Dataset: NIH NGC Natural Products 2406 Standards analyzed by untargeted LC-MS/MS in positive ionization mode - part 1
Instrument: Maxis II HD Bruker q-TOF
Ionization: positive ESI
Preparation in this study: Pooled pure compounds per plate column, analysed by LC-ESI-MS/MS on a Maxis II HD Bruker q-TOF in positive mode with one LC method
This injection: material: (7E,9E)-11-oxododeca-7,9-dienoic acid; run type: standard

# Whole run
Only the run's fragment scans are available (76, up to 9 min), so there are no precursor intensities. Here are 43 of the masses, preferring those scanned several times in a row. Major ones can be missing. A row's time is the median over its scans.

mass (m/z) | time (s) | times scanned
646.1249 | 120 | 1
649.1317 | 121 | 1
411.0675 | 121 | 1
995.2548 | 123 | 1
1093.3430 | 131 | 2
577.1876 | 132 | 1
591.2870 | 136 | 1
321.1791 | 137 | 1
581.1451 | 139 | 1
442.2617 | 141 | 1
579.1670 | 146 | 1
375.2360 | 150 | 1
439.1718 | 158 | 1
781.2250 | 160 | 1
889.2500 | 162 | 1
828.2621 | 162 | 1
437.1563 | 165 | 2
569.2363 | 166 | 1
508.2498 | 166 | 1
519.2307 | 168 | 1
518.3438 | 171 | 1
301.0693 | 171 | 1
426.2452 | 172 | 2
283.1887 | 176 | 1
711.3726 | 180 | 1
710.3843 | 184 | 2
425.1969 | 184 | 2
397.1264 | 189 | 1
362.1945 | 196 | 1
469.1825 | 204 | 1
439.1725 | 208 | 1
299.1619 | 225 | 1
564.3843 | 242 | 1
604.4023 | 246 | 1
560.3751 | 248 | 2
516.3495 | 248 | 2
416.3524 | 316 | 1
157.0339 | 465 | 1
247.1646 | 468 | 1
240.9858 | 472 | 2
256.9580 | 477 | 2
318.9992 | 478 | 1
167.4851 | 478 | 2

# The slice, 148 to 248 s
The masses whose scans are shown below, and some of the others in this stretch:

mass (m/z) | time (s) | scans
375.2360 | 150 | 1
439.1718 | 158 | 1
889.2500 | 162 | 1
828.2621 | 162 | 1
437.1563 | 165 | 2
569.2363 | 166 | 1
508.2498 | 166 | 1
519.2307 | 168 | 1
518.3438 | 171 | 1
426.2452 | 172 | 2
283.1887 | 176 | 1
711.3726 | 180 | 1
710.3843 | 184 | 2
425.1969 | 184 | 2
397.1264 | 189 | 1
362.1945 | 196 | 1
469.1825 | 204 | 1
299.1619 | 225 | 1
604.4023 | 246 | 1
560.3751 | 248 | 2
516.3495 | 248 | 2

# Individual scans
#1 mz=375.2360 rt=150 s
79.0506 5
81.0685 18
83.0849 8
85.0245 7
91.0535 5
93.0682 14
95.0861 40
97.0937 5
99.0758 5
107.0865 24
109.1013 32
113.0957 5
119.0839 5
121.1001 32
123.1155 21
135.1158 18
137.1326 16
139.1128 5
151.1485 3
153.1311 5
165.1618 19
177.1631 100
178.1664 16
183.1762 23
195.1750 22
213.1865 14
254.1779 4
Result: Tentatively Tsangane L 3-glucoside, CC1=C(CCC(C)O)C(C)(C)CC(OC2OC(CO)C(O)C(O)C2O)C1 or a related isomer (C19H34O7, [M+H]+). Estimated probability 0.61. Class: Prenol lipids.
Possible structures for C19H34O7 [M+H]+ (probability):
Tsangane L 3-glucoside, CC1=C(CCC(C)O)C(C)(C)CC(OC2OC(CO)C(O)C(O)C2O)C1, p=0.32
CC1=C(CCC(C)OC2OC(CO)C(O)C(O)C2O)C(C)(C)CC(O)C1, p=0.12
other, p=0.56
Fragment ions:
81.0685: C6H9+
83.0849: C6H11+
91.0535: C7H7+
93.0682: C7H9+
95.0861: C7H11+
107.0865: C8H11+
109.1013: C8H13+
113.0957: C7H13O+
119.0839: C9H11+
121.1001: C9H13+
123.1155: C9H15+
135.1158: C10H15+
137.1326: C10H17+
139.1128: C9H15O+
177.1631: C13H21+ (C6H14O7 lost)
183.1762: C12H23O+ (C7H12O6 lost)
195.1750: C13H23O+ (C6H12O6 lost)
213.1865: C13H25O2+ (C6H10O5 lost)

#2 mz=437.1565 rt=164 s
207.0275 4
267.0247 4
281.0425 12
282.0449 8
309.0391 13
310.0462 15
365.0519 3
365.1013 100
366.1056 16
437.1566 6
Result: Tentative composition C25H25O7+. Estimated probability 0.78.
Fragment ions:
207.0275: C10H7O5+
281.0425: C16H9O5+ (C9H16O2 lost)
309.0391: C17H9O6+ (C8H16O lost)
365.1013: C21H17O6+ (C4H8O lost)
437.1566: C25H25O7+ (precursor)

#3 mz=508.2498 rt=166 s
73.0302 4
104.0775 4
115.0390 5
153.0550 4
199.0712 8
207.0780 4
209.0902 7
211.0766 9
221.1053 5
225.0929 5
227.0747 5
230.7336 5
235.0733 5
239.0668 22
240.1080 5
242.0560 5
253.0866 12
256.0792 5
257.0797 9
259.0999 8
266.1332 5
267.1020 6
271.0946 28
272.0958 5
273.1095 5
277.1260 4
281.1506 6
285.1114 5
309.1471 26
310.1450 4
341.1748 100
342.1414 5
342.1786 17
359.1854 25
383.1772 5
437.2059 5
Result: Tentative composition C26H38NO9+. Estimated probability 0.59.
Fragment ions:
115.0390: C5H7O3+
153.0550: C8H9O3+
211.0766: C14H11O2+
225.0929: C15H13O2+
227.0747: C7H15O8+
235.0733: C16H11O2+
240.1080: C8H18NO7+
253.0866: C16H13O3+
257.0797: C15H13O4+
267.1020: C17H15O3+
271.0946: C16H15O4+
273.1095: C16H17O4+
277.1260: C12H21O7+
281.1506: C19H21O2+
285.1114: C17H17O4+
341.1748: C21H25O4+ (C5H13NO5 lost)
359.1854: C21H27O5+ (C5H11NO4 lost)

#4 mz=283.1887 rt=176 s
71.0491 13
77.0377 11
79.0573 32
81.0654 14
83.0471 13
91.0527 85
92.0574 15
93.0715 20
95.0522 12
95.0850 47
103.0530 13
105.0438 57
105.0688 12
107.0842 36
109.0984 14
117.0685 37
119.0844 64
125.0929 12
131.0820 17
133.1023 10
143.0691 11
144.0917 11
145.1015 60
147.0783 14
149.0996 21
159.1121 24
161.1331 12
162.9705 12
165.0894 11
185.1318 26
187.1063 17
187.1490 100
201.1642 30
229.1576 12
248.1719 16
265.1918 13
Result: Tentative composition C16H27O4+. Estimated probability 0.57.
Fragment ions:
71.0491: C4H7O+
77.0377: C6H5+
91.0527: C7H7+ (C9H20O4 lost)
93.0715: C7H9+ (C9H18O4 lost)
95.0850: C7H11+ (C9H16O4 lost)
103.0530: C8H7+
105.0688: C8H9+ (C8H18O4 lost)
107.0842: C8H11+ (C8H16O4 lost)
117.0685: C9H9+
119.0844: C9H11+ (C7H16O4 lost)
133.1023: C10H13+ (C6H14O4 lost)
143.0691: C7H11O3+ (C9H16O lost)
145.1015: C11H13+
161.1331: C12H17+ (C4H10O4 lost)
165.0894: C10H13O2+ (C6H14O2 lost)
185.1318: C14H17+
187.1490: C14H19+
201.1642: C15H21+
229.1576: C16H21O+ (3 H2O lost)

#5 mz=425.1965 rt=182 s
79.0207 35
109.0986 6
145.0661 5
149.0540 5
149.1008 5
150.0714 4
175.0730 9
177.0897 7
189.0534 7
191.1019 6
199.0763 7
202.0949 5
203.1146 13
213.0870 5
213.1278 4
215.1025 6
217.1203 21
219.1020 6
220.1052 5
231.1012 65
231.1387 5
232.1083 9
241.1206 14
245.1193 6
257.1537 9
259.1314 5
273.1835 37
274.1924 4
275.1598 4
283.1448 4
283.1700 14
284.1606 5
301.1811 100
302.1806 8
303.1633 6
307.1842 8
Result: C25H29O6+; most likely C25H28O6 as [M+H]+. No structure assigned. A better scan would help confirm this. Estimated probability 0.73.
Possible structures for C25H28O6 [M+H]+ (probability):
CC(C)=CCc1c(O)c(CC=C(C)CO)c(O)c2c1OC(c1ccc(O)cc1)CC2=O (in silico), p=0.05
CC(C)=CCc1c(O)c2c(c3c1OC(C(C)(C)O)C3)OC(c1ccc(O)cc1)CC2=O, p=0.04
Lupiniol A1, C=C(C)C(O)Cc1c(O)c(CC=C(C)C)c2c(c1O)C(=O)CC(c1ccc(O)cc1)O2, p=0.04
Monotesone B, CC(C)=CCc1c(O)c(CC=C(C)C)c2c(c1O)C(=O)CC(c1cc(O)cc(O)c1)O2, p=0.03
other, p=0.84
Fragment ions:
145.0661: C10H9O+
177.0897: C11H13O2+
189.0534: C11H9O3+
199.0763: C13H11O2+
213.1278: C15H17O+
217.1203: C14H17O2+
219.1020: C13H15O3+
231.1012: C14H15O3+ (C11H14O3 lost)
231.1387: C15H19O2+ (C10H10O4 lost)
241.1206: C16H17O2+ (C9H12O4 lost)
245.1193: C15H17O3+ (C10H12O3 lost)
257.1537: C17H21O2+ (C8H8O4 lost)
259.1314: C16H19O3+ (C9H10O3 lost)
273.1835: C18H25O2+ (C7H4O4 lost)
283.1700: C19H23O2+ (C6H6O4 lost)
301.1811: C19H25O3+ (C6H4O3 lost)

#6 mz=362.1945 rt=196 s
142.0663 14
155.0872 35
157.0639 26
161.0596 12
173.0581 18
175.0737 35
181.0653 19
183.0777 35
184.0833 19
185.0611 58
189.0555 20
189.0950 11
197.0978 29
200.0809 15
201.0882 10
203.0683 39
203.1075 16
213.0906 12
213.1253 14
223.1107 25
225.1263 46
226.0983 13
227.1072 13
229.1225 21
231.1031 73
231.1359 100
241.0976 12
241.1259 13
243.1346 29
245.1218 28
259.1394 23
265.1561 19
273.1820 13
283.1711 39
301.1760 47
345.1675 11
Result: Tentative composition C20H28NO5+. Estimated probability 0.81.
Fragment ions:
155.0872: C12H11+
157.0639: C11H9O+
161.0596: C10H9O2+
173.0581: C11H9O2+ (C9H19NO3 lost)
175.0737: C11H11O2+ (C9H17NO3 lost)
181.0653: C13H9O+
185.0611: C12H9O2+ (C8H19NO3 lost)
189.0555: C11H9O3+ (C9H19NO2 lost)
197.0978: C14H13O+ (C6H15NO4 lost)
203.0683: C12H11O3+ (C8H17NO2 lost)
203.1075: C13H15O2+ (C7H13NO3 lost)
213.0906: C14H13O2+ (C6H15NO3 lost)
213.1253: C15H17O+ (C5H11NO4 lost)
225.1263: C16H17O+ (C4H11NO4 lost)
227.1072: C15H15O2+ (C5H13NO3 lost)
229.1225: C15H17O2+ (C5H11NO3 lost)
231.1031: C14H15O3+ (C6H13NO2 lost)
231.1359: C15H19O2+ (C5H9NO3 lost)
265.1561: C19H21O+
273.1820: C18H25O2+ (C2H3NO3 lost)
283.1711: C19H23O2+ (CH5NO3 lost)
345.1675: C20H25O5+ (NH3 lost)

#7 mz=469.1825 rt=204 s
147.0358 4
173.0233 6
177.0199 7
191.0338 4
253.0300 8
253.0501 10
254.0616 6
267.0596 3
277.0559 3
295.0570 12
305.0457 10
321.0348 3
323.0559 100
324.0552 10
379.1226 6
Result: Tentatively epiyangambin, COc1cc(C2OCC3C(c4cc(OC)c(OC)c(OC)c4)OCC23)cc(OC)c1OC or a related isomer (C24H30O8, [M+Na]+). This ion alone may not settle the call. Estimated probability 0.58.
Fragment ions:
177.0199: C9H5O4+
295.0570: C15H12NaO5+ (C9H18O3 lost)
323.0559: C16H12NaO6+ (C8H18O2 lost)

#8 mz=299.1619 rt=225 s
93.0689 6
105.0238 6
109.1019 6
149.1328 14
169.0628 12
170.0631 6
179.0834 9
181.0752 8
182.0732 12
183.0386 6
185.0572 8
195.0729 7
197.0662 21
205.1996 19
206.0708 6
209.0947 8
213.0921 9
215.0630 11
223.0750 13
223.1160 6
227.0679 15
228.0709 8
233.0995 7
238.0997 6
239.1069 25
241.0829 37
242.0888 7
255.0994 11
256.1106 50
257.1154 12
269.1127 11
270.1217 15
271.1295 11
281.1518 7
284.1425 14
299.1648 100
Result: Tentative composition C19H23O3+.

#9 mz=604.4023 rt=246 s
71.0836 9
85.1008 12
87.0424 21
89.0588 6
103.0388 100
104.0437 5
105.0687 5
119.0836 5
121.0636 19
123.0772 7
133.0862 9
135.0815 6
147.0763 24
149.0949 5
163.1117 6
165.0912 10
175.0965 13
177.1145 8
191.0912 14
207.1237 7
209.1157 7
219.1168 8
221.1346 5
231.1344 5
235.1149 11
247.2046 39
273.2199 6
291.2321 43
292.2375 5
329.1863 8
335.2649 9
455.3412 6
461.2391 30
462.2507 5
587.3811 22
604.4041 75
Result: Tentative composition C31H58NO10+. A better scan would help confirm this. Estimated probability 0.76.
Possible structures for C31H54O10 [M+NH4]+ (probability):
CCCCCCCCCc1ccc(OCCOCCOCCOCCOCCOCCOCCOCC(=O)O)cc1, p=0.10
other, p=0.90
Fragment ions:
85.1008: C6H13+
87.0424: C4H7O2+
89.0588: C4H9O2+
103.0388: C4H7O3+
105.0687: C8H9+
121.0636: C8H9O+
133.0862: C6H13O3+
135.0815: C9H11O+
149.0949: C10H13O+
163.1117: C11H15O+
165.0912: C10H13O2+
175.0965: C8H15O4+
191.0912: C8H15O5+
207.1237: C9H19O5+
209.1157: C12H17O3+
219.1168: C17H15+
221.1346: C17H17+
235.1149: C10H19O6+
247.2046: C17H27O+
273.2199: C19H29O+
291.2321: C19H31O2+
329.1863: C24H25O+
455.3412: C26H47O6+ (C5H11NO4 lost)
461.2391: C22H37O10+ (C9H21N lost)
587.3811: C31H55O10+ (NH3 lost)
604.4041: C31H58NO10+ (precursor)

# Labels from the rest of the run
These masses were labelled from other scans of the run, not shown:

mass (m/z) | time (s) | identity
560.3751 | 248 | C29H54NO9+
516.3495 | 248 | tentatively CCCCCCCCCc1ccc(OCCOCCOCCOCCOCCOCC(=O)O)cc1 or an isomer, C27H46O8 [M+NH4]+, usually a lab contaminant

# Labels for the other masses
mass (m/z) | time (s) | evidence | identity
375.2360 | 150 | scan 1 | tentatively Tsangane L 3-glucoside or an isomer, C19H34O7 [M+H]+
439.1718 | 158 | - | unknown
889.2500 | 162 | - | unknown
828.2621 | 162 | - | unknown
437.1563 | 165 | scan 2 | tentatively C25H25O7+
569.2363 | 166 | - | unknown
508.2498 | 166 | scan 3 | tentatively C26H38NO9+
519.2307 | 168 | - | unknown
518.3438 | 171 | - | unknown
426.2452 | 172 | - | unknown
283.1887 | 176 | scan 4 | tentatively C16H27O4+
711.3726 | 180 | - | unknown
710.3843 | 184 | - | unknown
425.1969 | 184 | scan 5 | probably C25H28O6 [M+H]+
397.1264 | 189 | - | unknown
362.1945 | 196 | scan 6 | tentatively C20H28NO5+
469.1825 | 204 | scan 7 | tentatively epiyangambin or an isomer, C24H30O8 [M+Na]+
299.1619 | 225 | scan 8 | tentatively C19H23O3+
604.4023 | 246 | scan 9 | tentatively C31H58NO10+